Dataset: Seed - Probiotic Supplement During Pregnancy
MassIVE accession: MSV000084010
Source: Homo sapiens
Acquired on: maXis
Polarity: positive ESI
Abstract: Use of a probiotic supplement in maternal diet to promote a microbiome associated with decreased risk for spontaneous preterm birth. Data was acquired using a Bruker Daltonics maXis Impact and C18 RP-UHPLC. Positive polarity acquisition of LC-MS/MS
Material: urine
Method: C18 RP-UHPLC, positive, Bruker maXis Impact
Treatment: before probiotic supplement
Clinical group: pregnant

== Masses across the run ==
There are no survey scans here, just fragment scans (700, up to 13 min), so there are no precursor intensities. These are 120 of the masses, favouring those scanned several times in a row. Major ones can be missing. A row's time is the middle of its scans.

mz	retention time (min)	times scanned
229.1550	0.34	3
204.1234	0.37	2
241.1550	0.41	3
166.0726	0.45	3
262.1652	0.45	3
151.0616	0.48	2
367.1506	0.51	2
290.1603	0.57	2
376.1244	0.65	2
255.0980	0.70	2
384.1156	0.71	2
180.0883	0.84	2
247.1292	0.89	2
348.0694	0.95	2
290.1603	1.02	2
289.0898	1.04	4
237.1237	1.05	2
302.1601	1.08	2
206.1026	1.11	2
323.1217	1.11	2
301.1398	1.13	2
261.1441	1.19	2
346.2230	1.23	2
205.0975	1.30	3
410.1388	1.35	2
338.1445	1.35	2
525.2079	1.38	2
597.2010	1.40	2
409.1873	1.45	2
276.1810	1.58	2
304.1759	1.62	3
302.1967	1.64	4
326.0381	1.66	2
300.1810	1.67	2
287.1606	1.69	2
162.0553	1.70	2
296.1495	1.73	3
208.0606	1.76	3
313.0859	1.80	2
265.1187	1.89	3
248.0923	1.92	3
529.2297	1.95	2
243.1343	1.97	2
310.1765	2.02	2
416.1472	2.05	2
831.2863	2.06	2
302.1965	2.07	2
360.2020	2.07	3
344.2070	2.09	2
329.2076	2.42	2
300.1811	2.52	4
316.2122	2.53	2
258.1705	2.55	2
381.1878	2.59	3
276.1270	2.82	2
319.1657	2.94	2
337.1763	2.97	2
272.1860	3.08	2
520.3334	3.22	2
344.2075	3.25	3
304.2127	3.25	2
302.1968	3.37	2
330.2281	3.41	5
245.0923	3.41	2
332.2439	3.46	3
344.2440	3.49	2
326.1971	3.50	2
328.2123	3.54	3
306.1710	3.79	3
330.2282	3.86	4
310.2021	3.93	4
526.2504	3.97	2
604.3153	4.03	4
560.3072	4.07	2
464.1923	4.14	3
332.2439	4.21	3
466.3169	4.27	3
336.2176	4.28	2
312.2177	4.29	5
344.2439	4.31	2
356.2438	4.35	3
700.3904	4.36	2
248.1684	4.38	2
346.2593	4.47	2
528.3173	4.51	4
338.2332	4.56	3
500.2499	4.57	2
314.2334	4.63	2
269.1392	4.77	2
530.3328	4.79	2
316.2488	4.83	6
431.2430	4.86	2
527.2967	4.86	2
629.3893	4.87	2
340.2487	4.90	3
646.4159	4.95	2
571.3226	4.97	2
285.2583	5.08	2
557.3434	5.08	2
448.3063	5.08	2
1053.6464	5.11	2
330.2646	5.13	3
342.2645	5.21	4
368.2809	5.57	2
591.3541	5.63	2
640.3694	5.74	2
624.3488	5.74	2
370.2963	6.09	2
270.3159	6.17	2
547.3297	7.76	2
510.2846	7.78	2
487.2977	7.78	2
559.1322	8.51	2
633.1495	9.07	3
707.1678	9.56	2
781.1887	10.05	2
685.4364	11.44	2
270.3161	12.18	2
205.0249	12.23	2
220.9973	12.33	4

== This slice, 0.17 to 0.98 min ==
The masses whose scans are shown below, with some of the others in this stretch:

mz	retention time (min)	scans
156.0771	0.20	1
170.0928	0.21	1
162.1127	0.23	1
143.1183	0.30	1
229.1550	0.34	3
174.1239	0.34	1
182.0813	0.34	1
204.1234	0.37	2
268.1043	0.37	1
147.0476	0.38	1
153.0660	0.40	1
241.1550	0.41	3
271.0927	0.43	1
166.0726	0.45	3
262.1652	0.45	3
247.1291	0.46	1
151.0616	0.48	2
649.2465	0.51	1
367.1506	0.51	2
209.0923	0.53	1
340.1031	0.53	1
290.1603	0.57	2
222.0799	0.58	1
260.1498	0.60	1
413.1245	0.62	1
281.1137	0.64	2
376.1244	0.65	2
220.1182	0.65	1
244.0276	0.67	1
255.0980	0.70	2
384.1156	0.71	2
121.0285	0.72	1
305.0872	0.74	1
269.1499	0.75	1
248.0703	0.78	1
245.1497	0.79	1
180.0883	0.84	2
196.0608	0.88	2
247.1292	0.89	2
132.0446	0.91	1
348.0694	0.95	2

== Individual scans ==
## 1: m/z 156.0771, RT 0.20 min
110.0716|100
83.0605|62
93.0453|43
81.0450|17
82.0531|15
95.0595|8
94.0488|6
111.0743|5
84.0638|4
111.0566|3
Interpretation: Level 2: histidine | C6H9N3O2 | [M+H]+ | NC(Cc1cnc[nH]1)C(=O)O Isomers are not excluded. Belongs to Carboxylic acids and derivatives.
Peaks:
81.0450 = C4H5N2+ (*Cc1cnc[nH]1)
83.0605 = C4H7N2+ (*Cc1cnc[nH]1)
93.0453 = C5H5N2+ loss of CH5NO2
95.0595 = C5H7N2+ loss of CH3NO2
110.0716 = C5H8N3+ histidine immonium

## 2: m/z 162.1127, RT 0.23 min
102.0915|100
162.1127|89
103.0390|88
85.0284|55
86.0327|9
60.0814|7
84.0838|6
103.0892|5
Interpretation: Ion formula C7H16NO3+; adduct and structure open.
Peaks:
60.0814 = C3H10N+
85.0284 = C4H5O2+
102.0915 = C5H12NO+ loss of C2H4O2
103.0390 = C4H7O3+ loss of C3H9N
162.1127 = precursor

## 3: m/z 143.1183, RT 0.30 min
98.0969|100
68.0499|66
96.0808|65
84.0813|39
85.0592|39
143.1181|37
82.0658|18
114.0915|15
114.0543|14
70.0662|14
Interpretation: Ion formula C7H15N2O+; adduct and structure open.
Peaks:
68.0499 = C4H6N+ loss of C3H9NO
70.0662 = C4H8N+ loss of C3H7NO
82.0658 = C5H8N+ loss of C2H7NO
84.0813 = C5H10N+ loss of C2H5NO
96.0808 = C6H10N+ loss of CH5NO
98.0969 = C6H12N+ loss of CH3NO
114.0915 = C6H12NO+ loss of CH3N
143.1181 = precursor

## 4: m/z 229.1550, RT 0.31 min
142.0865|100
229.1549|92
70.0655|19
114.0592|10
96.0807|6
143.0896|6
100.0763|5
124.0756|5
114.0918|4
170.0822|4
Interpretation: [M]+ of C11H21N2O3; best candidate, uncertain: Tmap, CC(C(=O)N1CCCC1C(=O)[O-])[N+](C)(C)C.
Peaks:
70.0655 = C4H8N+
96.0807 = C6H10N+
100.0763 = C5H10NO+
114.0918 = C6H12NO+
124.0756 = C7H10NO+
142.0865 = C7H12NO2+ loss of C4H9NO
229.1549 = precursor
Ranked candidates:
Tmap, CC(C(=O)N1CCCC1C(=O)[O-])[N+](C)(C)C as [M]+ (0.68)
C[N+](C)(C)CCC(=O)N1CCCC1C(=O)O as [M]+ (in silico) (0.03)
not listed (0.29)

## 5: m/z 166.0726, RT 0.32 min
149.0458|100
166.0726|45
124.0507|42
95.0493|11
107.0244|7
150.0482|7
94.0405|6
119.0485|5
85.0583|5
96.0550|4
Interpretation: Likely formula C6H7N5O ([M+H]+, ion C6H8N5O+). Class: Imidazopyrimidines.
Peaks:
94.0405 = C4H4N3+ loss of C2H4N2O
107.0244 = C5H3N2O+ loss of CH5N3
124.0507 = C5H6N3O+ loss of CH2N2
149.0458 = C6H5N4O+ loss of NH3
166.0726 = precursor
Ranked candidates for C6H7N5O [M+H]+:
7-MeG, Cn1cnc2nc(N)nc(O)c21 (0.35)
1-Methylguanine, Cn1c(N)nc2nc[nH]c2c1=O (0.05)
not listed (0.60)

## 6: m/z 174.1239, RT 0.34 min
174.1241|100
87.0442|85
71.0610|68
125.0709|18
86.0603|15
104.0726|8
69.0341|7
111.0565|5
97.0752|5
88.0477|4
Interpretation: Likely formula C7H15N3O2 ([M+H]+, ion C7H16N3O2+). Class: Carboxylic acids and derivatives.
Peaks:
69.0341 = C4H5O+
71.0610 = C3H7N2+
86.0603 = C4H8NO+ loss of C3H8N2O
87.0442 = C4H7O2+ loss of C3H9N3
125.0709 = C6H9N2O+
174.1241 = precursor

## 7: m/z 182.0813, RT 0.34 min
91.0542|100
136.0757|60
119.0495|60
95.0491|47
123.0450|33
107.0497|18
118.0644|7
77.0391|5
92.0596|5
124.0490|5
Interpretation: C9H11NO3, seen as [M+H]+. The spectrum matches Tyrosine, NC(Cc1ccc(O)cc1)C(=O)O (MSI level 2). Compound class: Carboxylic acids and derivatives.
Peaks:
77.0391 = C6H5+ phenyl
91.0542 = C7H7+ benzyl/tropylium
95.0491 = C6H7O+ (*c1ccc(O)cc1)
107.0497 = C7H7O+ hydroxybenzyl
118.0644 = C8H8N+ loss of CH2O2 + H2O
119.0495 = C8H7O+ loss of CH5NO2
123.0450 = C7H7O2+ loss of C2H5NO
136.0757 = C8H10NO+ tyrosine immonium

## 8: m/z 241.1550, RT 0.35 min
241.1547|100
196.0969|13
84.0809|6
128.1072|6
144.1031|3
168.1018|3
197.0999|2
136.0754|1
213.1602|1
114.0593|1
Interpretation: Ion formula C12H21N2O3+; adduct and structure open.
Peaks:
84.0809 = C5H10N+
128.1072 = C7H14NO+
136.0754 = C8H10NO+
144.1031 = C7H14NO2+ loss of C5H7NO
168.1018 = C9H14NO2+ loss of C3H7NO
196.0969 = C10H14NO3+ loss of C2H7N
213.1602 = C11H21N2O2+ loss of CO
241.1547 = precursor

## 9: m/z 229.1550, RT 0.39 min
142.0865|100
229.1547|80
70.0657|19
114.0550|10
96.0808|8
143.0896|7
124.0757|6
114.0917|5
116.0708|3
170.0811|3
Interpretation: [M]+ of C11H21N2O3; best candidate, uncertain: Tmap, CC(C(=O)N1CCCC1C(=O)[O-])[N+](C)(C)C.
Peaks:
70.0657 = C4H8N+
96.0808 = C6H10N+
114.0550 = C5H8NO2+
114.0917 = C6H12NO+
124.0757 = C7H10NO+
142.0865 = C7H12NO2+ loss of C4H9NO
229.1547 = precursor
Ranked candidates:
Tmap, CC(C(=O)N1CCCC1C(=O)[O-])[N+](C)(C)C as [M]+ (0.69)
C[N+](C)(C)CCC(=O)N1CCCC1C(=O)O as [M]+ (in silico) (0.03)
not listed (0.28)

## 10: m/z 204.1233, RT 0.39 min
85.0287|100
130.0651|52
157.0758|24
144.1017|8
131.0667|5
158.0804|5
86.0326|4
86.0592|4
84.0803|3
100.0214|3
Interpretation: Ion formula C9H18NO4+; adduct and structure open.
Peaks:
85.0287 = C4H5O2+
144.1017 = C7H14NO2+ loss of C2H4O2

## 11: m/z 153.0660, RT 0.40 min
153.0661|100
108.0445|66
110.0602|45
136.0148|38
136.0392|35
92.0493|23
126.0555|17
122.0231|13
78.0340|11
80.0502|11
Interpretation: [M+H]+ of C7H8N2O2: N1-Methyl-2-pyridone-5-carboxamide, Cn1cc(C(N)=O)ccc1=O. Class: Pyridines and derivatives.
Peaks:
78.0340 = C5H4N+ loss of C2H5NO2
80.0502 = C5H6N+ loss of C2H3NO2
92.0493 = C6H6N+ loss of CH3NO2
108.0445 = C6H6NO+ loss of CH3NO
110.0602 = C6H8NO+ loss of HNCO
122.0231 = C6H4NO2+ loss of CH5N
126.0555 = C6H8NO2+ loss of HCN
136.0392 = C7H6NO2+ loss of NH3
153.0661 = precursor
Ranked candidates for C7H8N2O2 [M+H]+:
N1-Methyl-2-pyridone-5-carboxamide, Cn1cc(C(N)=O)ccc1=O (0.94)
not listed (0.06)

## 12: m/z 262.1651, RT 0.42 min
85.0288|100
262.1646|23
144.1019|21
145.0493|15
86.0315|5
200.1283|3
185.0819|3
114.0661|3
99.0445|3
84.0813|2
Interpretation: acylcarnitine; CAR 5:0;O; C12H23NO5; [M+H]+.
Peaks:
85.0288 = C4H5O2+
144.1019 = C7H14NO2+
145.0493 = C6H9O4+
262.1646 = precursor

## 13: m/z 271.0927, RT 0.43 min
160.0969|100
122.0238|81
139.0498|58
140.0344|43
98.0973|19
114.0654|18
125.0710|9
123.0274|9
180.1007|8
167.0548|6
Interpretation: Likely formula C11H14N2O6 ([M+H]+, ion C11H15N2O6+).
Peaks:
98.0973 = C6H12N+
122.0238 = C6H4NO2+
125.0710 = C6H9N2O+
139.0498 = C6H7N2O2+
140.0344 = C6H6NO3+
167.0548 = C5H11O6+
Ranked candidates for C11H14N2O6 [M+H]+:
NC(=O)c1cccn(C2OC(CO)C(O)C2O)c1=O (0.24)
1 Beta-ribofuranosylpyridin-4-one 3-carboxamide, NC(=O)c1cn(C2OC(CO)C(O)C2O)ccc1=O (0.07)
not listed (0.69)

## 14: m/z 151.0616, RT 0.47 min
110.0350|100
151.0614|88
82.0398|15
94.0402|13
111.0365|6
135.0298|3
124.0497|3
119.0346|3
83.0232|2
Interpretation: Ion formula C6H7N4O+; adduct and structure open. Class: Imidazopyrimidines.
Peaks:
82.0398 = C3H4N3+ loss of C3H3NO
94.0402 = C4H4N3+ loss of C2H3NO
110.0350 = C4H4N3O+ loss of C2H3N
151.0614 = precursor

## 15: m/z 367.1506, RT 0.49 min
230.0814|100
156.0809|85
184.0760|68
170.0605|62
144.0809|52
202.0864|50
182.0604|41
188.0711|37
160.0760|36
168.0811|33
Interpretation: Level 3: C17H22N2O7 | [M+H]+ | 1-beta-D-Glucopyranosyl-L-tryptophan or isomer | NC(Cc1cn(C2OC(CO)C(O)C(O)C2O)c2ccccc12)C(=O)O.
Peaks:
144.0809 = C10H10N+
156.0809 = C11H10N+
160.0760 = C10H10NO+
168.0811 = C12H10N+
170.0605 = C11H8NO+
182.0604 = C12H8NO+
184.0760 = C12H10NO+
188.0711 = C11H10NO2+
202.0864 = C12H12NO2+
230.0814 = C13H12NO3+

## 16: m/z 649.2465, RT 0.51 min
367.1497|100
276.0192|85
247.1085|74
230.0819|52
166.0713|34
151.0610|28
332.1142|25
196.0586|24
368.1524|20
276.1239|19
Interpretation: No annotation.

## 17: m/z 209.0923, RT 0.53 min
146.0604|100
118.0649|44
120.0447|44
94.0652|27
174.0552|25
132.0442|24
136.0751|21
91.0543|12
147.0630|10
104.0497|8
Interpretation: Level 2: Kynurenine | C10H12N2O3 | [M+H]+ | c1cccc(C(=O)CC(N)C(=O)O)c1N.
Peaks:
91.0543 = C7H7+
94.0652 = C6H8N+ (*c1ccccc1N)
104.0497 = C7H6N+
118.0649 = C8H8N+ loss of C2H5NO3
120.0447 = C7H6NO+ (*C(=O)c1ccccc1N)
132.0442 = C8H6NO+ loss of C2H7NO2
136.0751 = C8H10NO+ (*CC(=O)c1ccccc1N)
146.0604 = C9H8NO+ loss of CH5NO2
174.0552 = C10H8NO2+ loss of H2O + NH3

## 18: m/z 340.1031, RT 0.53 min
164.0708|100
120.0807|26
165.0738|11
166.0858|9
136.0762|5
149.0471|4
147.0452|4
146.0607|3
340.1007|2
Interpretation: Best ion formula, uncertain: C15H18NO8+.
Peaks:
120.0807 = C8H10N+
136.0762 = C8H10NO+
164.0708 = C9H10NO2+
166.0858 = C9H12NO2+
340.1007 = precursor

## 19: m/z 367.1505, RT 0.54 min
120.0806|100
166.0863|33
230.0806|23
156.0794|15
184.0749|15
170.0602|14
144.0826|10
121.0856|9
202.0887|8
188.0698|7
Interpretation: Tentatively Tryptophan 2-C-mannoside, NC(Cc1c(C2OC(CO)C(O)C(O)C2O)[nH]c2ccccc12)C(=O)O or a related isomer (C17H22N2O7, [M+H]+). A better scan would help confirm this.
Peaks:
120.0806 = C8H10N+
166.0863 = C9H12NO2+
170.0602 = C11H8NO+
230.0806 = C13H12NO3+
Ranked candidates for C17H22N2O7 [M+H]+:
Tryptophan 2-C-mannoside, NC(Cc1c(C2OC(CO)C(O)C(O)C2O)[nH]c2ccccc12)C(=O)O (0.41)
O=C(O)C1Cc2c([nH]c3ccccc23)C(C(O)C(O)C(O)C(O)CO)N1 (0.07)
1-beta-D-Glucopyranosyl-L-tryptophan, NC(Cc1cn(C2OC(CO)C(O)C(O)C2O)c2ccccc12)C(=O)O (0.07)
not listed (0.45)

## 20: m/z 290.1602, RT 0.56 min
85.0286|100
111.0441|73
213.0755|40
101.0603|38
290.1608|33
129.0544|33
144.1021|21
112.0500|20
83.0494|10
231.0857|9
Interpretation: Level 3: CAR 6:1;O2 | C13H23NO6 | [M+H]+.
Peaks:
83.0494 = C5H7O+
85.0286 = C4H5O2+
101.0603 = C5H9O2+
111.0441 = C6H7O2+
129.0544 = C6H9O3+
144.1021 = C7H14NO2+
213.0755 = C10H13O5+
231.0857 = C10H15O6+ loss of C3H9N
290.1608 = precursor

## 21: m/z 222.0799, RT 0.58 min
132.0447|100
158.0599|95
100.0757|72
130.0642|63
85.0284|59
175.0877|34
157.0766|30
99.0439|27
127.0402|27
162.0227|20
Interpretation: Small ions: 157.0766 C10H9N2+, 100.0757 C5H10NO+, 99.0439 C5H7O2+, 85.0284 C4H5O2+.

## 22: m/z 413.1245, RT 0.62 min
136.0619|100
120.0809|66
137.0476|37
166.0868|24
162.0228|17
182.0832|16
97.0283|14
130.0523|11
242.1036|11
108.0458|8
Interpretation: Likely formula C15H20N6O6S ([M+H]+, ion C15H21N6O6S+). Class: 5'-deoxyribonucleosides. A better scan would help confirm this.
Peaks:
97.0283 = C5H5O2+
120.0809 = C8H10N+
130.0523 = C8H6N2+•
136.0619 = C5H6N5+
137.0476 = C7H7NO2+•
162.0228 = C5H8NO3S+
166.0868 = C9H12NO2+
Ranked candidates for C15H20N6O6S [M+H]+:
CC(=O)NC(CSCC1OC(n2cnc3c(N)ncnc32)C(O)C1O)C(=O)O (in silico) (0.18)
not listed (0.82)

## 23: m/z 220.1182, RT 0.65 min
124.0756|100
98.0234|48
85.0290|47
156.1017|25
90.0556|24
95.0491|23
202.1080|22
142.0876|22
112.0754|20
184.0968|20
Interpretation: [M+H]+ of C9H17NO5: pantothenic acid, CC(C)(CO)C(O)C(=O)NCCC(=O)O.
Peaks:
85.0290 = C4H5O2+
90.0556 = C3H8NO2+
95.0491 = C6H7O+
98.0234 = C4H4NO2+
112.0754 = C6H10NO+
124.0756 = C7H10NO+
156.1017 = C8H14NO2+ loss of CH2O2 + H2O
184.0968 = C9H14NO3+ loss of 2 H2O
202.1080 = C9H16NO4+ loss of H2O
Ranked candidates for C9H17NO5 [M+H]+:
pantothenic acid, CC(C)(CO)C(O)C(=O)NCCC(=O)O (0.90)
not listed (0.10)

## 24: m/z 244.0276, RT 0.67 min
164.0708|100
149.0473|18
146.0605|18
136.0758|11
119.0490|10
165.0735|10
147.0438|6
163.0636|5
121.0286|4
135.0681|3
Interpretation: Likely formula C9H9NO5S ([M+H]+, ion C9H10NO5S+).
Peaks:
119.0490 = C8H7O+
121.0286 = C7H5O2+
136.0758 = C8H10NO+
146.0605 = C9H8NO+ loss of H2O4S
147.0438 = C9H7O2+ loss of H3NO3S
149.0473 = C8H7NO2+•
164.0708 = C9H10NO2+ loss of SO3

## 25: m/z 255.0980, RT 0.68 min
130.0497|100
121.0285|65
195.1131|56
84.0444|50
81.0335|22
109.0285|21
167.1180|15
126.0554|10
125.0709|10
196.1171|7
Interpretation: Ion formula C11H15N2O5+; adduct and structure open.
Peaks:
81.0335 = C5H5O+
84.0444 = C4H6NO+
109.0285 = C6H5O2+
121.0285 = C7H5O2+
125.0709 = C6H9N2O+
126.0554 = C6H8NO2+
130.0497 = C5H8NO3+
167.1180 = C9H15N2O+ loss of C2O4

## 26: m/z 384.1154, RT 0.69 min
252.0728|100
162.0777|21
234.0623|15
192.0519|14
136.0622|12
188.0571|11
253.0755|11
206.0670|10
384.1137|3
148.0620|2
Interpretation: [M+H]+ of S-N6-succinyladenosine (C14H17N5O8); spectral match. O=C(O)CC(Nc1ncnc2c1ncn2C1OC(CO)C(O)C1O)C(=O)O Regioisomers cannot be ruled out by MS2.
Peaks:
136.0622 = C5H6N5+ protonated adenine
148.0620 = C6H6N5+
162.0777 = C7H8N5+
188.0571 = C8H6N5O+
192.0519 = C7H6N5O2+
234.0623 = C9H8N5O3+
252.0728 = C9H10N5O4+ (*n1cnc2c(NC(CC(=O)O)C(=O)O)ncnc21)
384.1137 = precursor

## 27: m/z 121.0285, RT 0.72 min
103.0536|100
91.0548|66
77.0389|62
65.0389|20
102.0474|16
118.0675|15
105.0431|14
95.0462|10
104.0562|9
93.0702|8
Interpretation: Ion formula C7H5O2+; adduct and structure open. Much of the strong signal is not assigned to this ion.

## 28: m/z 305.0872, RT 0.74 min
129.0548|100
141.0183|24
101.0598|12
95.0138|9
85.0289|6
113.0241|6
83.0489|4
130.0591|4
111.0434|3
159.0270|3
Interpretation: Likely formula C12H16O9 ([M+H]+, ion C12H17O9+). Class: Organooxygen compounds.
Peaks:
83.0489 = C5H7O+
85.0289 = C4H5O2+
95.0138 = C5H3O2+
101.0598 = C5H9O2+
113.0241 = C5H5O3+
129.0548 = C6H9O3+
141.0183 = C6H5O4+
Ranked candidates for C12H16O9 [M+H]+:
CC1=C(OC2OC(C(=O)O)C(O)C(O)C2O)C(=O)C(C)O1 (in silico) (0.16)
not listed (0.84)

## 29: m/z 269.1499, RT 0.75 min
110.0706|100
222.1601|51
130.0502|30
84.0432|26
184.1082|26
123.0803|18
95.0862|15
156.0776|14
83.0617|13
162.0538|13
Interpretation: Likely formula C13H20N2O4 ([M+H]+, ion C13H21N2O4+). Much of the strong signal is not assigned to this ion.

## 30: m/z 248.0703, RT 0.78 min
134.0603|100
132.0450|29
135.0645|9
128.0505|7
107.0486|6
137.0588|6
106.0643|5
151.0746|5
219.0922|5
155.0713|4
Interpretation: Candidate ion formulas, none certain: C8H14N3O4S+, score 0.42; C16H10NO2+, score 0.08.

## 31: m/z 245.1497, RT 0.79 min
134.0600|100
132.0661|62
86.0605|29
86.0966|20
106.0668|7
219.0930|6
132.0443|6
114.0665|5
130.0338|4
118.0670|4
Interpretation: Likely formula C11H20N2O4 ([M+H]+, ion C11H21N2O4+). Class: Carboxylic acids and derivatives.
Peaks:
86.0605 = C4H8NO+
86.0966 = C5H12N+
132.0443 = C8H6NO+
132.0661 = C5H10NO3+
134.0600 = C8H8NO+
Ranked candidates for C11H20N2O4 [M+H]+:
isoleucyl-hydroxyproline, CCC(C)C(N)C(=O)N1CC(O)CC1C(=O)O (0.29)
CC(C)CC(N)C(=O)N1CC(O)CC1C(=O)O (0.23)
not listed (0.48)

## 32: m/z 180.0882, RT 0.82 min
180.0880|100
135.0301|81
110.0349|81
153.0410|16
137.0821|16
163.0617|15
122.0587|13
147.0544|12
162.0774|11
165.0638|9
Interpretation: Likely formula C7H9N5O ([M+H]+, ion C7H10N5O+). Class: Imidazopyrimidines.
Peaks:
110.0349 = C4H4N3O+ loss of C3H6N2
122.0587 = C5H6N4+•
135.0301 = C5H3N4O+ loss of C2H7N
137.0821 = C6H9N4+ loss of HNCO
147.0544 = C6H5N5+•
162.0774 = C7H8N5+ loss of H2O
163.0617 = C7H7N4O+ loss of NH3
165.0638 = C6H7N5O+•
180.0880 = precursor
Ranked candidates for C7H9N5O [M+H]+:
CN(C)c1nc2nc[nH]c2c(=O)[nH]1 (0.32)
not listed (0.68)

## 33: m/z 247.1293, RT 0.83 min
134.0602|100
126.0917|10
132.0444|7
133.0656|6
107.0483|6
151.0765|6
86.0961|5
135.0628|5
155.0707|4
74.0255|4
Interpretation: Likely formula C10H18N2O5 ([M+H]+, ion C10H19N2O5+).
Peaks:
86.0961 = C5H12N+
107.0483 = C7H7O+
126.0917 = C7H12NO+
132.0444 = C8H6NO+
133.0656 = C9H9O+
134.0602 = C8H8NO+
151.0765 = C9H11O2+
155.0707 = C8H11O3+ loss of C2H8N2O2

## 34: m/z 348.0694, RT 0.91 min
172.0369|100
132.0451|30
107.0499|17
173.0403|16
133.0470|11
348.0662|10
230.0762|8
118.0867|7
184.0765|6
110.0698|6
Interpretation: Likely formula C14H15NO8 ([M+Na]+, ion C14H15NNaO8+). Class: Organooxygen compounds.
Peaks:
107.0499 = C7H7O+
132.0451 = C8H6NO+
172.0369 = C8H7NNaO2+
184.0765 = C12H10NO+
348.0662 = precursor
Ranked candidates for C14H15NO8 [M+Na]+:
Dihyroxy-1H-indole glucuronide I, O=C(O)C1OC(Oc2cc3[nH]ccc3cc2O)C(O)C(O)C1O (0.05)
O=C(O)C1OC(OC2C=NOc3ccccc32)C(O)C(O)C1O (in silico) (0.05)
not listed (0.90)

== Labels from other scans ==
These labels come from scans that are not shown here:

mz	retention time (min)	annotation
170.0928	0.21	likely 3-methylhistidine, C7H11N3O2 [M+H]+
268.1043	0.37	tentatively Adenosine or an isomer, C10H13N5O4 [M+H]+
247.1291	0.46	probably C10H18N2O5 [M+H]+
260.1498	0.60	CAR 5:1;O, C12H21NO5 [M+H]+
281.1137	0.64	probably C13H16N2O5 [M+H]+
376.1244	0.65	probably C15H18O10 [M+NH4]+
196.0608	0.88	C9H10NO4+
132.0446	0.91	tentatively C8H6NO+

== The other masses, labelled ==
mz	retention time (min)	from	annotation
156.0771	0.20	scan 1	putatively histidine, C6H9N3O2 [M+H]+
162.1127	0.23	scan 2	C7H16NO3+
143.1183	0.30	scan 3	C7H15N2O+
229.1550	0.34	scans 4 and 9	tentatively Tmap, C11H21N2O3 [M]+
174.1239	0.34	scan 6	probably C7H15N3O2 [M+H]+
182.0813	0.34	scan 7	putatively Tyrosine, C9H11NO3 [M+H]+
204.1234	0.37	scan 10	C9H18NO4+
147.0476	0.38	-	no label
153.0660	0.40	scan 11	N1-Methyl-2-pyridone-5-carboxamide, C7H8N2O2 [M+H]+
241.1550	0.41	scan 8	C12H21N2O3+
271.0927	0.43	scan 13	probably C11H14N2O6 [M+H]+
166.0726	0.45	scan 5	probably C6H7N5O [M+H]+
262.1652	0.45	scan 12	CAR 5:0;O, C12H23NO5 [M+H]+
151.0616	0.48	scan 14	C6H7N4O+
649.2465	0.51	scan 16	no label
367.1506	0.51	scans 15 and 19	tentatively 1-beta-D-Glucopyranosyl-L-tryptophan or an isomer, C17H22N2O7 [M+H]+
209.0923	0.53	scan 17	putatively Kynurenine, C10H12N2O3 [M+H]+
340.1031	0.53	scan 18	tentatively C15H18NO8+
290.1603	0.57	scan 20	CAR 6:1;O2, C13H23NO6 [M+H]+
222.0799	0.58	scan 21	no label
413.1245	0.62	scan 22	probably C15H20N6O6S [M+H]+
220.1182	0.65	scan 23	pantothenic acid, C9H17NO5 [M+H]+
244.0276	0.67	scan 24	probably C9H9NO5S [M+H]+
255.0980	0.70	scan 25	C11H15N2O5+
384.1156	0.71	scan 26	putatively S-N6-succinyladenosine, C14H17N5O8 [M+H]+
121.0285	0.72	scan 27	probably C7H5O2+ (the spectrum may be mixed)
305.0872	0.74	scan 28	probably C12H16O9 [M+H]+
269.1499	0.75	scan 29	probably C13H20N2O4 [M+H]+ (the spectrum may be mixed)
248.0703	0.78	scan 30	no label
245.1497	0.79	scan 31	probably C11H20N2O4 [M+H]+
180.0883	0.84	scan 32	probably C7H9N5O [M+H]+
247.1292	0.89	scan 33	probably C10H18N2O5 [M+H]+
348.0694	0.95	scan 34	probably C14H15NO8 [M+Na]+